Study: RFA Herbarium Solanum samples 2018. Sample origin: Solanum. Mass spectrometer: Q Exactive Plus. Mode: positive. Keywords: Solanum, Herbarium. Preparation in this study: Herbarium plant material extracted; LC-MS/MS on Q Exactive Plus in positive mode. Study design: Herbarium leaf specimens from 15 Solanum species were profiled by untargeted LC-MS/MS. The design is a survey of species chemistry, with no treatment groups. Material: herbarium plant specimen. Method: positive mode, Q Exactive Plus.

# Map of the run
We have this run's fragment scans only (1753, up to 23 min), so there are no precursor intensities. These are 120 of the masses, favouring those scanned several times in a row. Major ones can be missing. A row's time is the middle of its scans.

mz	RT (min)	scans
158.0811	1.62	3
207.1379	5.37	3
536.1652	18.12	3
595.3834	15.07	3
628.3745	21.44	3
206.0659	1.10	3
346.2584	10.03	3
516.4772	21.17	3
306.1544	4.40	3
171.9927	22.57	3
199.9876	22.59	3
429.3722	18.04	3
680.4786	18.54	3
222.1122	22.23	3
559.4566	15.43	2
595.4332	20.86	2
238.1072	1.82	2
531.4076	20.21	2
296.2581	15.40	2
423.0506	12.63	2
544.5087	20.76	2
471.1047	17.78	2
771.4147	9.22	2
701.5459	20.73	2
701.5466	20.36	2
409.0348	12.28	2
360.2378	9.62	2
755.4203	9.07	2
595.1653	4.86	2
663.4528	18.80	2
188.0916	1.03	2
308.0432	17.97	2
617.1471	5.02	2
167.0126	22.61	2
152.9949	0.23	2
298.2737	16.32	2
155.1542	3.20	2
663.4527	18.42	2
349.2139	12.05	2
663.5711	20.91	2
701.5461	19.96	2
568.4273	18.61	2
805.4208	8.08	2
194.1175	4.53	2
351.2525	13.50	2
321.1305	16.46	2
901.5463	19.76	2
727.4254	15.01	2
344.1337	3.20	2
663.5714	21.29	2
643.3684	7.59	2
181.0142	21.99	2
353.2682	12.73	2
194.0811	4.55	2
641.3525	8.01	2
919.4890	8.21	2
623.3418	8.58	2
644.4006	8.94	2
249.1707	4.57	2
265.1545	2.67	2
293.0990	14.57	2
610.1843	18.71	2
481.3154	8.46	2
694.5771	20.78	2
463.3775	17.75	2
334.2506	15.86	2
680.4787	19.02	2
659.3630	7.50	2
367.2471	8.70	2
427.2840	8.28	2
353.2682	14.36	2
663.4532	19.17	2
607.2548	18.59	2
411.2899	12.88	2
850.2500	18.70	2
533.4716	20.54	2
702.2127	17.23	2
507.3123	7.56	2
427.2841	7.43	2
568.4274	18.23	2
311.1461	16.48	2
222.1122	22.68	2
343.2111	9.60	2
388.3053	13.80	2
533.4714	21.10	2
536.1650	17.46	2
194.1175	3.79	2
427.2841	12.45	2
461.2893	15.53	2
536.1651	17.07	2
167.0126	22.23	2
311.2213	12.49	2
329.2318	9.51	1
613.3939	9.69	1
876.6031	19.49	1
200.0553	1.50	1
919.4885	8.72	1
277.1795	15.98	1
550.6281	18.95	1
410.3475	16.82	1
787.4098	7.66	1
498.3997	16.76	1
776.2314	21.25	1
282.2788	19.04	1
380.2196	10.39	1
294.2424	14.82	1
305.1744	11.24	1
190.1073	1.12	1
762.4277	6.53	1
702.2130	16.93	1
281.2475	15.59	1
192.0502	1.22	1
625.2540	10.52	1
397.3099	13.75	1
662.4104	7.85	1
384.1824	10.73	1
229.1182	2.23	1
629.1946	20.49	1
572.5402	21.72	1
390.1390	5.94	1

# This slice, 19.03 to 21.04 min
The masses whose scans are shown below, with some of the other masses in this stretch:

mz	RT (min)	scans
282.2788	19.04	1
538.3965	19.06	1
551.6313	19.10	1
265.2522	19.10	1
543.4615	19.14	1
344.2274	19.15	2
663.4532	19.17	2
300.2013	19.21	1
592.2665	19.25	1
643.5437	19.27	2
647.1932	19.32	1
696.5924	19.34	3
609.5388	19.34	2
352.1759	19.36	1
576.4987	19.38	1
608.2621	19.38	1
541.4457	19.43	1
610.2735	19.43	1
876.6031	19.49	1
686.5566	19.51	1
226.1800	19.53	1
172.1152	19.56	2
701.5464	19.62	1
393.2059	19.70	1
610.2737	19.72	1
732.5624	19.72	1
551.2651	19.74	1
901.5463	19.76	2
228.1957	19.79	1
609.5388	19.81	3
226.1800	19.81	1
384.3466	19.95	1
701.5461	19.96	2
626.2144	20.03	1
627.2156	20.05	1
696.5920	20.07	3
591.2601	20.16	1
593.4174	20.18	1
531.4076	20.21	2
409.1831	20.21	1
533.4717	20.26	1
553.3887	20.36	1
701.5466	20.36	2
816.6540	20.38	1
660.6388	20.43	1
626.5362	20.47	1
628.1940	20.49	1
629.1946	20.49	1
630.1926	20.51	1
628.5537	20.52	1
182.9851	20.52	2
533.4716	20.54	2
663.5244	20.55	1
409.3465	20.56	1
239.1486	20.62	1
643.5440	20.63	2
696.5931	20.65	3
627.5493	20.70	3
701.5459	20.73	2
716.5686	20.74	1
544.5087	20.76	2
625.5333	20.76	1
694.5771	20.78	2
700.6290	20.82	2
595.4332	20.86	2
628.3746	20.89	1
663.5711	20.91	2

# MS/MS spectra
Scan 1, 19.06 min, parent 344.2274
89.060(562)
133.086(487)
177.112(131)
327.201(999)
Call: Best structure, with high confidence: heptaethylene glycol, OCCOCCOCCOCCOCCOCCOCCO (C14H30O8, [M+NH4]+). Likely class: Organooxygen compounds.
Chance of each structure for C14H30O8 [M+NH4]+:
  heptaethylene glycol, OCCOCCOCCOCCOCCOCCOCCO, p=0.95
  something else, p=0.05
Peaks:
  89.060 C4H9O2+
  133.086 C6H13O3+
  177.112 C8H17O4+
  327.201 C14H31O8+ (NH3 lost)

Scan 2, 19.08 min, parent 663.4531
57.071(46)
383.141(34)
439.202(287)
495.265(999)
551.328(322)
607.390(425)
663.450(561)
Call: [M+H]+ of Tris(2,4-di-tert-butylphenyl)phosphate (C42H63O4P); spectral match. CC(C)(C)c1ccc(OP(=O)(Oc2ccc(C(C)(C)C)cc2C(C)(C)C)Oc2ccc(C(C)(C)C)cc2C(C)(C)C)c(C(C)(C)C)c1.
Peaks:
  383.141 C22H24O4P+
  439.202 C26H32O4P+
  495.265 C30H40O4P+
  551.328 C34H48O4P+
  607.390 C38H56O4P+ (C4H8 lost)
  663.450 C42H64O4P+ (precursor)

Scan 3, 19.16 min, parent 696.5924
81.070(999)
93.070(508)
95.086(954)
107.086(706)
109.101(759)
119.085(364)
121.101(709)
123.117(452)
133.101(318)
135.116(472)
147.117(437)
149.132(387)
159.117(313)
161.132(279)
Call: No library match. Ranked ion formulas (unconfirmed): C45H78NO4+ 0.89. If right, neutral C45H74O4, [M+NH4]+. Assuming C45H78NO4+: assigned ions: 161.132 C12H17+, 159.117 C12H15+, 149.132 C11H17+, 147.117 C11H15+, 135.116 C10H15+, 133.101 C10H13+, 123.117 C9H15+, 121.101 C9H13+, 119.085 C9H11+, 109.101 C8H13+, 107.086 C8H11+, 95.086 C7H11+, 93.070 C7H9+, 81.070 C6H9+.

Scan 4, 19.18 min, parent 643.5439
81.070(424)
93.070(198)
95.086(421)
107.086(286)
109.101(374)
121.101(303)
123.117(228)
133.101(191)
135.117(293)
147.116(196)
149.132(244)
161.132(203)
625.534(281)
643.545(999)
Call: The ion is best explained as C45H71O2+.
Peaks:
  81.070 C6H9+
  93.070 C7H9+
  95.086 C7H11+
  107.086 C8H11+
  109.101 C8H13+
  121.101 C9H13+
  123.117 C9H15+
  133.101 C10H13+
  135.117 C10H15+
  147.116 C11H15+
  149.132 C11H17+
  161.132 C12H17+
  625.534 C45H69O+ (H2O lost)
  643.545 C45H71O2+ (precursor)

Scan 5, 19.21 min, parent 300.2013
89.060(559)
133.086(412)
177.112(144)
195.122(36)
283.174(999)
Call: Best structure, with high confidence: Hexaethylene glycol, OCCOCCOCCOCCOCCOCCO (C12H26O7, [M+NH4]+). Likely class: Organooxygen compounds.
Chance of each structure for C12H26O7 [M+NH4]+:
  Hexaethylene glycol, OCCOCCOCCOCCOCCOCCO, p=0.94
  something else, p=0.06
Peaks:
  89.060 C4H9O2+
  133.086 C6H13O3+
  283.174 C12H27O7+ (NH3 lost)

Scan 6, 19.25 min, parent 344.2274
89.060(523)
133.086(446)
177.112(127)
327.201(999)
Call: Best structure, with high confidence: heptaethylene glycol, OCCOCCOCCOCCOCCOCCOCCO (C14H30O8, [M+NH4]+). Likely class: Organooxygen compounds.
Chance of each structure for C14H30O8 [M+NH4]+:
  heptaethylene glycol, OCCOCCOCCOCCOCCOCCOCCO, p=0.94
  something else, p=0.06
Peaks:
  89.060 C4H9O2+
  133.086 C6H13O3+
  177.112 C8H17O4+
  327.201 C14H31O8+ (NH3 lost)

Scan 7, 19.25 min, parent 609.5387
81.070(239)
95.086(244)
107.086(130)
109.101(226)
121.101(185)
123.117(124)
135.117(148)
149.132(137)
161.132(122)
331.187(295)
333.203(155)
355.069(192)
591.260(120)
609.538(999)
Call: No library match. No confident formula. Small ions: 161.132 C12H17+, 149.132 C11H17+, 135.117 C10H15+, 123.117 C9H15+, 121.101 C9H13+, 109.101 C8H13+, 107.086 C8H11+, 95.086 C7H11+, 81.070 C6H9+.

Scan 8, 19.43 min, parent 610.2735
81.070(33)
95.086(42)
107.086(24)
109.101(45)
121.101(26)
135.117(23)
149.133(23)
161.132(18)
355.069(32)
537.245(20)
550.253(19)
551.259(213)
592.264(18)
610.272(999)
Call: C31H35F3N7O3+ fits the precursor's mass; [M+H]+ of C31H34F3N7O3. Structure not assigned.
Peaks:
  81.070 C6H9+
  95.086 C7H11+
  109.101 C8H13+
  121.101 C9H13+
  135.117 C10H15+
  161.132 C12H17+
  355.069 C19H10F3N2O2+
  550.253 C29H31F3N7O+ (C2H4O2 lost)
  551.259 C29H33F2N6O3+ (C2H2FN lost)
  592.264 C31H33F3N7O2+ (H2O lost)
  610.272 C31H35F3N7O3+ (precursor)

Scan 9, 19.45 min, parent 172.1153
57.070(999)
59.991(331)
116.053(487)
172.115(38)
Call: Ion C9H18NS+, likely [M+H]+ of C9H17NS; structure open.
Chance of each structure for C9H17NS [M+H]+:
  1-isothiocyanato-2,4,4-trimethylpentane, CC(CN=C=S)CC(C)(C)C, p=0.14
  CC(C)CCCCCN=C=S (in silico), p=0.07
  1-isothiocyanatooctane, CCCCCCCCN=C=S, p=0.05
  something else, p=0.74
Peaks:
  57.070 C4H9+
  59.991 CH2NS+
  116.053 C5H10NS+ (C4H8 lost)
  172.115 C9H18NS+ (precursor)

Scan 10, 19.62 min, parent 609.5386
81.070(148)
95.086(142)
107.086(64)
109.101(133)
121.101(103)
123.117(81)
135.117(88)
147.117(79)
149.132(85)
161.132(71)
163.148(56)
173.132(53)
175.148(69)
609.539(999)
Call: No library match. Ranked ion formulas (unconfirmed): C45H69+ 0.78. Assuming C45H69+: fragments: 175.148 C13H19+, 173.132 C13H17+, 163.148 C12H19+, 161.132 C12H17+, 149.132 C11H17+, 147.117 C11H15+, 135.117 C10H15+, 123.117 C9H15+, 121.101 C9H13+, 109.101 C8H13+, 107.086 C8H11+, 95.086 C7H11+, 81.070 C6H9+.

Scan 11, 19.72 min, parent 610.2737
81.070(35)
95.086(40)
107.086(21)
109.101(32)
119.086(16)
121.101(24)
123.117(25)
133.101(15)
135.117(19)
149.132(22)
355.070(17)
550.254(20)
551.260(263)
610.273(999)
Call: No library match. Ranked ion formulas (unconfirmed): C44H36NO2+ 0.23. Small ions: 149.132 C11H17+, 135.117 C10H15+, 133.101 C10H13+, 123.117 C9H15+, 121.101 C9H13+, 119.086 C9H11+, 109.101 C8H13+, 107.086 C8H11+, 95.086 C7H11+, 81.070 C6H9+.

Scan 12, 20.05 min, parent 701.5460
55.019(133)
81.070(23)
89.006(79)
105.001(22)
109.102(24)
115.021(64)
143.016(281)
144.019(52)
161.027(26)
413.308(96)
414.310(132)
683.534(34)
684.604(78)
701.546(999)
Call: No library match. No confident formula. Neutral losses: H2O to 683.534. Small ions: 109.102 C8H13+, 81.070 C6H9+.

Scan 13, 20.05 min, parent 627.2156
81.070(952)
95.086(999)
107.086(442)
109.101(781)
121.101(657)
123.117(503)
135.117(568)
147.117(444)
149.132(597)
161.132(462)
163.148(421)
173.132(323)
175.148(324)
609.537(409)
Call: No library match. Ranked ion formulas (unconfirmed): C43H31O5+ 0.15. Small ions: 173.132 C13H17+, 163.148 C12H19+, 161.132 C12H17+, 149.132 C11H17+, 147.117 C11H15+, 135.117 C10H15+, 123.117 C9H15+, 121.101 C9H13+, 109.101 C8H13+, 107.086 C8H11+, 95.086 C7H11+, 81.070 C6H9+.

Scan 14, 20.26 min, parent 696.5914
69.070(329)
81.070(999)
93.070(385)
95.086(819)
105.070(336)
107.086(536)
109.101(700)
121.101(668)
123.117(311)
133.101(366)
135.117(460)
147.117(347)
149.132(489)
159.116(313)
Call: Tentative composition C45H78NO4+. This ion alone may not settle the call.
Peaks:
  69.070 C5H9+
  81.070 C6H9+
  93.070 C7H9+
  95.086 C7H11+
  105.070 C8H9+
  107.086 C8H11+
  109.101 C8H13+
  121.101 C9H13+
  123.117 C9H15+
  133.101 C10H13+
  135.117 C10H15+
  147.117 C11H15+
  149.132 C11H17+
  159.116 C12H15+

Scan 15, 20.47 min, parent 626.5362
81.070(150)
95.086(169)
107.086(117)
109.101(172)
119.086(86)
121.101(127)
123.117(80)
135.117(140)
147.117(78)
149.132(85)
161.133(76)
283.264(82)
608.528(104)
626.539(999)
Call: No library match. No confident formula. Small ions: 161.133 C12H17+, 149.132 C11H17+, 147.117 C11H15+, 135.117 C10H15+, 123.117 C9H15+, 121.101 C9H13+, 119.086 C9H11+, 109.101 C8H13+, 107.086 C8H11+, 95.086 C7H11+, 81.070 C6H9+.

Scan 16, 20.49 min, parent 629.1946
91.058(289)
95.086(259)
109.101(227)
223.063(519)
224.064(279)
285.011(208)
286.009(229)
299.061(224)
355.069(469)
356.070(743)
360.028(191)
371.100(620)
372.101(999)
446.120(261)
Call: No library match. No confident formula. Small ions: 109.101 C8H13+, 95.086 C7H11+.

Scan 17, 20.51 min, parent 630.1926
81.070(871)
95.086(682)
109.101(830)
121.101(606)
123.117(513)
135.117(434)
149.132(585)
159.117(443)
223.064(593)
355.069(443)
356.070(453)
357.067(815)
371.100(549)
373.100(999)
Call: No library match. No confident formula. Small ions: 159.117 C12H15+, 149.132 C11H17+, 135.117 C10H15+, 123.117 C9H15+, 121.101 C9H13+, 109.101 C8H13+, 95.086 C7H11+, 81.070 C6H9+.

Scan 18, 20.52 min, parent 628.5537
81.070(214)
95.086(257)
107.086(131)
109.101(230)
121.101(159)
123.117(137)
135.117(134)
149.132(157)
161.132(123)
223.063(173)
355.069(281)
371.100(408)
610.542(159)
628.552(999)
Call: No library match. No confident formula. Small ions: 161.132 C12H17+, 149.132 C11H17+, 135.117 C10H15+, 123.117 C9H15+, 121.101 C9H13+, 109.101 C8H13+, 107.086 C8H11+, 95.086 C7H11+, 81.070 C6H9+.

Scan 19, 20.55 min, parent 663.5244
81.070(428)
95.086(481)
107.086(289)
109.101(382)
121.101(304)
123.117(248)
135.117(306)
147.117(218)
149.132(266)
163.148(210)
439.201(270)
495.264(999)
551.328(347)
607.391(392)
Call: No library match. No confident formula. Small ions: 163.148 C12H19+, 149.132 C11H17+, 147.117 C11H15+, 135.117 C10H15+, 123.117 C9H15+, 121.101 C9H13+, 109.101 C8H13+, 107.086 C8H11+, 95.086 C7H11+, 81.070 C6H9+.

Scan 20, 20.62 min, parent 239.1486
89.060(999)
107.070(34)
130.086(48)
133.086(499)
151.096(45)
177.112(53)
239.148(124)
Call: Likely pentaethylene glycol, OCCOCCOCCOCCOCCO (C10H22O6, [M+H]+). Likely class: Organooxygen compounds.
Chance of each structure for C10H22O6 [M+H]+:
  pentaethylene glycol, OCCOCCOCCOCCOCCO, p=0.90
  something else, p=0.10
Peaks:
  89.060 C4H9O2+
  133.086 C6H13O3+
  151.096 C6H15O4+ (C4H8O2 lost)
  177.112 C8H17O4+ (C2H6O2 lost)
  239.148 C10H23O6+ (precursor)

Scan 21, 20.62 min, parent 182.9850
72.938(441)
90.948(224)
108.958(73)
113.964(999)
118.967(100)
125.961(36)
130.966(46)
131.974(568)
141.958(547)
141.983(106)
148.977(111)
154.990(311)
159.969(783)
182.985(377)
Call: Likely inorganic or metal-containing ion.

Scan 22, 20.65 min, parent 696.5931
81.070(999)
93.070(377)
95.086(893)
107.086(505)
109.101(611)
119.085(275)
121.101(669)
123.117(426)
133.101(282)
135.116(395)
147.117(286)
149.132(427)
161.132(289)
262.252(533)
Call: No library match. Ranked ion formulas (unconfirmed): C45H78NO4+ 0.59. If right, neutral C45H74O4, [M+NH4]+. Assuming C45H78NO4+: assigned product ions: 262.252 C18H32N+, 161.132 C12H17+, 149.132 C11H17+, 147.117 C11H15+, 135.116 C10H15+, 133.101 C10H13+, 123.117 C9H15+, 121.101 C9H13+, 119.085 C9H11+, 109.101 C8H13+, 107.086 C8H11+, 95.086 C7H11+, 93.070 C7H9+, 81.070 C6H9+.

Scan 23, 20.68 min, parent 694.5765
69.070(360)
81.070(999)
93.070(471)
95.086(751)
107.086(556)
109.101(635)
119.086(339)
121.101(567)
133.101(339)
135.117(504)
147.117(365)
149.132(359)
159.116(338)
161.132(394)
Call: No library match. Ranked ion formulas (unconfirmed): C45H76NO4+ 0.86. If right, neutral C45H72O4, [M+NH4]+. Assuming C45H76NO4+: fragments: 161.132 C12H17+, 159.116 C12H15+, 149.132 C11H17+, 147.117 C11H15+, 135.117 C10H15+, 133.101 C10H13+, 121.101 C9H13+, 119.086 C9H11+, 109.101 C8H13+, 107.086 C8H11+, 95.086 C7H11+, 93.070 C7H9+, 81.070 C6H9+, 69.070 C5H9+.

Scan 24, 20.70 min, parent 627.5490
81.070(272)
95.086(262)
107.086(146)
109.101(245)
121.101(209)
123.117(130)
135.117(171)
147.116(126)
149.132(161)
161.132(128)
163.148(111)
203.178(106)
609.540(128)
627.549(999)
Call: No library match. Ranked ion formulas (unconfirmed): C45H71O+ 0.73. Assuming C45H71O+: fragment formulas: 609.540 C45H69+, 163.148 C12H19+, 161.132 C12H17+, 149.132 C11H17+, 147.116 C11H15+, 135.117 C10H15+, 123.117 C9H15+, 121.101 C9H13+, 109.101 C8H13+, 107.086 C8H11+, 95.086 C7H11+, 81.070 C6H9+. Neutral losses: H2O to 609.540.

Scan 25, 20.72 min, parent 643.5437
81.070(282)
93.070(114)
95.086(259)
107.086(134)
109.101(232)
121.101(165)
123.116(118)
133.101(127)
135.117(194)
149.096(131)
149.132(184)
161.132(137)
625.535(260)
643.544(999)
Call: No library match. No confident formula. Neutral losses: H2O to 625.535. Small ions: 161.132 C12H17+, 149.132 C11H17+, 149.096 C10H13O+, 135.117 C10H15+, 133.101 C10H13+, 123.116 C9H15+, 121.101 C9H13+, 109.101 C8H13+, 107.086 C8H11+, 95.086 C7H11+, 93.070 C7H9+.

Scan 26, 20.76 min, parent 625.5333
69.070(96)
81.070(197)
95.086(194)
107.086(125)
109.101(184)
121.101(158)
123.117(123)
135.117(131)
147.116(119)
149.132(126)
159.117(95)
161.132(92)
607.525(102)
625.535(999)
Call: Tentative composition C45H69O+.
Peaks:
  69.070 C5H9+
  81.070 C6H9+
  95.086 C7H11+
  107.086 C8H11+
  109.101 C8H13+
  121.101 C9H13+
  123.117 C9H15+
  135.117 C10H15+
  147.116 C11H15+
  149.132 C11H17+
  159.117 C12H15+
  161.132 C12H17+
  607.525 C45H67+ (H2O lost)
  625.535 C45H69O+ (precursor)

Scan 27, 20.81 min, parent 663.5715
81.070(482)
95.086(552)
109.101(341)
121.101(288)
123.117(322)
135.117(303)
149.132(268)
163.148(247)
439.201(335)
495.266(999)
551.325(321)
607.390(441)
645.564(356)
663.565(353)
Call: Tentative composition C45H75O3+.
Peaks:
  81.070 C6H9+
  95.086 C7H11+
  109.101 C8H13+
  121.101 C9H13+
  123.117 C9H15+
  135.117 C10H15+
  149.132 C11H17+
  163.148 C12H19+
  663.565 C45H75O3+ (precursor)

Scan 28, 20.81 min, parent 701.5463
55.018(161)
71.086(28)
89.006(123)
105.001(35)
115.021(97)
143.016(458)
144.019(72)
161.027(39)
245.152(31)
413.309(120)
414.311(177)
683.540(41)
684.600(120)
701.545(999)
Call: Tentative composition C45H74NaO4+. This ion alone may not settle the call.

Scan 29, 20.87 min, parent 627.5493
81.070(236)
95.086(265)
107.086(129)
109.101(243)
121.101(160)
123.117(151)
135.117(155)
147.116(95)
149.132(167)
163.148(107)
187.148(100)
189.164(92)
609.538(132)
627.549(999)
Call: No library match. Ranked ion formulas (unconfirmed): C45H71O+ 0.80. Assuming C45H71O+: peaks explained: 609.538 C45H69+, 189.164 C14H21+, 187.148 C14H19+, 163.148 C12H19+, 149.132 C11H17+, 147.116 C11H15+, 135.117 C10H15+, 123.117 C9H15+, 121.101 C9H13+, 109.101 C8H13+, 107.086 C8H11+, 95.086 C7H11+, 81.070 C6H9+. Neutral losses: H2O to 609.538.

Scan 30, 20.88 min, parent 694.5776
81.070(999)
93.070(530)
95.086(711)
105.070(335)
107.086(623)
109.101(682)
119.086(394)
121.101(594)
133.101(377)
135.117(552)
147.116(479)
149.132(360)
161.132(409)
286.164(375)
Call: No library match. Ranked ion formulas (unconfirmed): C45H76NO4+ 0.42. Small ions: 161.132 C12H17+, 149.132 C11H17+, 147.116 C11H15+, 135.117 C10H15+, 133.101 C10H13+, 121.101 C9H13+, 119.086 C9H11+, 109.101 C8H13+, 107.086 C8H11+, 105.070 C8H9+, 95.086 C7H11+, 93.070 C7H9+, 81.070 C6H9+.

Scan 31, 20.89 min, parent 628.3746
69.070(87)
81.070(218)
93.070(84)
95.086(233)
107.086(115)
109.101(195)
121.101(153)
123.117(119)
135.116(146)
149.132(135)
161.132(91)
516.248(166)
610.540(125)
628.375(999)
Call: Likely Bemotrizinol, CCCCC(CC)COc1ccc(-c2nc(-c3ccc(OC)cc3)nc(-c3ccc(OCC(CC)CCCC)cc3O)n2)c(O)c1 (C38H49N3O5, [M+H]+).
Chance of each structure for C38H49N3O5 [M+H]+:
  Bemotrizinol, CCCCC(CC)COc1ccc(-c2nc(-c3ccc(OC)cc3)nc(-c3ccc(OCC(CC)CCCC)cc3O)n2)c(O)c1, p=0.70
  something else, p=0.30
Peaks:
  69.070 C5H9+
  81.070 C6H9+
  93.070 C7H9+
  95.086 C7H11+
  107.086 C8H11+
  109.101 C8H13+
  121.101 C9H13+
  123.117 C9H15+
  135.116 C10H15+
  149.132 C11H17+
  161.132 C12H17+
  516.248 C30H34N3O5+
  628.375 C38H50N3O5+ (precursor)

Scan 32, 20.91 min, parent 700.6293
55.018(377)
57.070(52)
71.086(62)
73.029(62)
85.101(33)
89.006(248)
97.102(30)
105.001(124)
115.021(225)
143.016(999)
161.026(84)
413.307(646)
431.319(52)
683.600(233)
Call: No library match. No confident formula. Small ions: 73.029 C3H5O2+, 71.086 C5H11+.

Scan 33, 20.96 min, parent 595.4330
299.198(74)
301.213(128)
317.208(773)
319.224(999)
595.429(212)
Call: Ion C36H60NaO5+, likely [M+Na]+ of C36H60O5; structure open.
Peaks:
  299.198 C18H28NaO2+
  301.213 C18H30NaO2+
  317.208 C18H30NaO3+
  319.224 C18H32NaO3+
  595.429 C36H60NaO5+ (precursor)

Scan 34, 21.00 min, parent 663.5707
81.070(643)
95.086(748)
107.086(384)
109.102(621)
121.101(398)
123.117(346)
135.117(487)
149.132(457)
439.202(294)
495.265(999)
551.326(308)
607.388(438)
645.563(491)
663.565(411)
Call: Tentative composition C45H75O3+.
Peaks:
  81.070 C6H9+
  95.086 C7H11+
  107.086 C8H11+
  109.102 C8H13+
  121.101 C9H13+
  123.117 C9H15+
  135.117 C10H15+
  149.132 C11H17+
  663.565 C45H75O3+ (precursor)

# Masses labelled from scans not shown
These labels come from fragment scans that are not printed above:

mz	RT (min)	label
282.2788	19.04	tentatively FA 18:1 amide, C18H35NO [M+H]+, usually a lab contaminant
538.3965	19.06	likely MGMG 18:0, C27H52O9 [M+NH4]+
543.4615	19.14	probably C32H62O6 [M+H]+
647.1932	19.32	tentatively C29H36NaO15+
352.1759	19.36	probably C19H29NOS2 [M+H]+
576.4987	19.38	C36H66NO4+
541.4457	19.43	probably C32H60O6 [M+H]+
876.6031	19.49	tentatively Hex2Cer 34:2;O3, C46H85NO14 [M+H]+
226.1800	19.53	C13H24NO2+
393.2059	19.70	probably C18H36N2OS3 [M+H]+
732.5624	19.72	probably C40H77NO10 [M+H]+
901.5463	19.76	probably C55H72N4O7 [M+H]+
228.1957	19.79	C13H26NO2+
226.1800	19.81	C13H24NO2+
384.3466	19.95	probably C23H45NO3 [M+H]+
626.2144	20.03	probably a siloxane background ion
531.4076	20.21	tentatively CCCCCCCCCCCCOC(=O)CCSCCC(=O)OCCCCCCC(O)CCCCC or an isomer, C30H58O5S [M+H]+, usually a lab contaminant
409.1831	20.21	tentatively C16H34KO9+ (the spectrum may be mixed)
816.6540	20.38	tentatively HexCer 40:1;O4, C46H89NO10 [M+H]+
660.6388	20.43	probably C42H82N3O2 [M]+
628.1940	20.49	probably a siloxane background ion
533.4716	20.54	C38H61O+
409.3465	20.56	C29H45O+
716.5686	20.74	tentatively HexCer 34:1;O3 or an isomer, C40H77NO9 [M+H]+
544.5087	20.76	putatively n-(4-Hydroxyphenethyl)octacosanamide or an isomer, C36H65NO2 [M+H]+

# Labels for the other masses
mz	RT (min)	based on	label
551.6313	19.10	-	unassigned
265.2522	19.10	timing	probably [M+H-NH3]+ of the molecule that gives 282.2788 (tentatively FA 18:1 amide), usually a lab contaminant
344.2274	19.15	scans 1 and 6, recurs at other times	heptaethylene glycol, C14H30O8 [M+NH4]+, usually a lab contaminant (perhaps background, or a peak's tail)
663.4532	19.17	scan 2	putatively Tris(2,4-di-tert-butylphenyl)phosphate, C42H63O4P [M+H]+, usually a lab contaminant
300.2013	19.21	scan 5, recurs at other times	Hexaethylene glycol, C12H26O7 [M+NH4]+, usually a lab contaminant (perhaps background, or a peak's tail)
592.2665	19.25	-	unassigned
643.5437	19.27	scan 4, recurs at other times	C45H71O2+ (perhaps background, or a peak's tail)
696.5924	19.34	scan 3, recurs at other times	unassigned (perhaps background, or a peak's tail)
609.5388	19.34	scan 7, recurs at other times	unassigned (perhaps background, or a peak's tail)
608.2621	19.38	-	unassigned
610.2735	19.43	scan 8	probably C31H34F3N7O3 [M+H]+
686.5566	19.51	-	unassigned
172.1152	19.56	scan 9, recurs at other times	probably C9H17NS [M+H]+ (perhaps background, or a peak's tail)
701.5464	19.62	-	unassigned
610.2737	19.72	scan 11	unassigned
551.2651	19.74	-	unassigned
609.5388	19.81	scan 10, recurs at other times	unassigned (perhaps background, or a peak's tail)
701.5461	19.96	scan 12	unassigned
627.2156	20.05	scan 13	unassigned
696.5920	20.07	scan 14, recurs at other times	tentatively C45H78NO4+ (perhaps background, or a peak's tail)
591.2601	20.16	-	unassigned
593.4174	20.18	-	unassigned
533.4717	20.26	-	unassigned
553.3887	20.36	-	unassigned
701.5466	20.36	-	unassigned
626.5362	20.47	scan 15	unassigned
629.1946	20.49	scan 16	unassigned
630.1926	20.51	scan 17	unassigned
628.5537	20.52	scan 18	unassigned
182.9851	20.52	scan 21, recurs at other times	probably an inorganic or metal-containing ion (perhaps background, or a peak's tail)
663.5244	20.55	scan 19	unassigned
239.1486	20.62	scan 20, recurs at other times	likely pentaethylene glycol, C10H22O6 [M+H]+, usually a lab contaminant (perhaps background, or a peak's tail)
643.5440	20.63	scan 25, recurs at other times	unassigned (perhaps background, or a peak's tail)
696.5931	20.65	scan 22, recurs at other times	unassigned (perhaps background, or a peak's tail)
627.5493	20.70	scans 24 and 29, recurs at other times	unassigned (perhaps background, or a peak's tail)
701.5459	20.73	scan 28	tentatively C45H74NaO4+
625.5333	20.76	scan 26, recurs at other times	tentatively C45H69O+ (perhaps background, or a peak's tail)
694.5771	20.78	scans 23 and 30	unassigned
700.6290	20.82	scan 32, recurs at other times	unassigned (perhaps background, or a peak's tail)
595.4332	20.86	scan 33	probably C36H60O5 [M+Na]+
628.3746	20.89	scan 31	likely Bemotrizinol, C38H49N3O5 [M+H]+, usually a lab contaminant
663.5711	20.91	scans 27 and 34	tentatively C45H75O3+

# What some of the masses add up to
- At 19.04 min, 2 masses probably come from one molecule, tentatively FA 18:1 amide (C18H35NO), usually a lab contaminant: 282.2788 [M+H]+ and 265.2522 [M+H-NH3]+.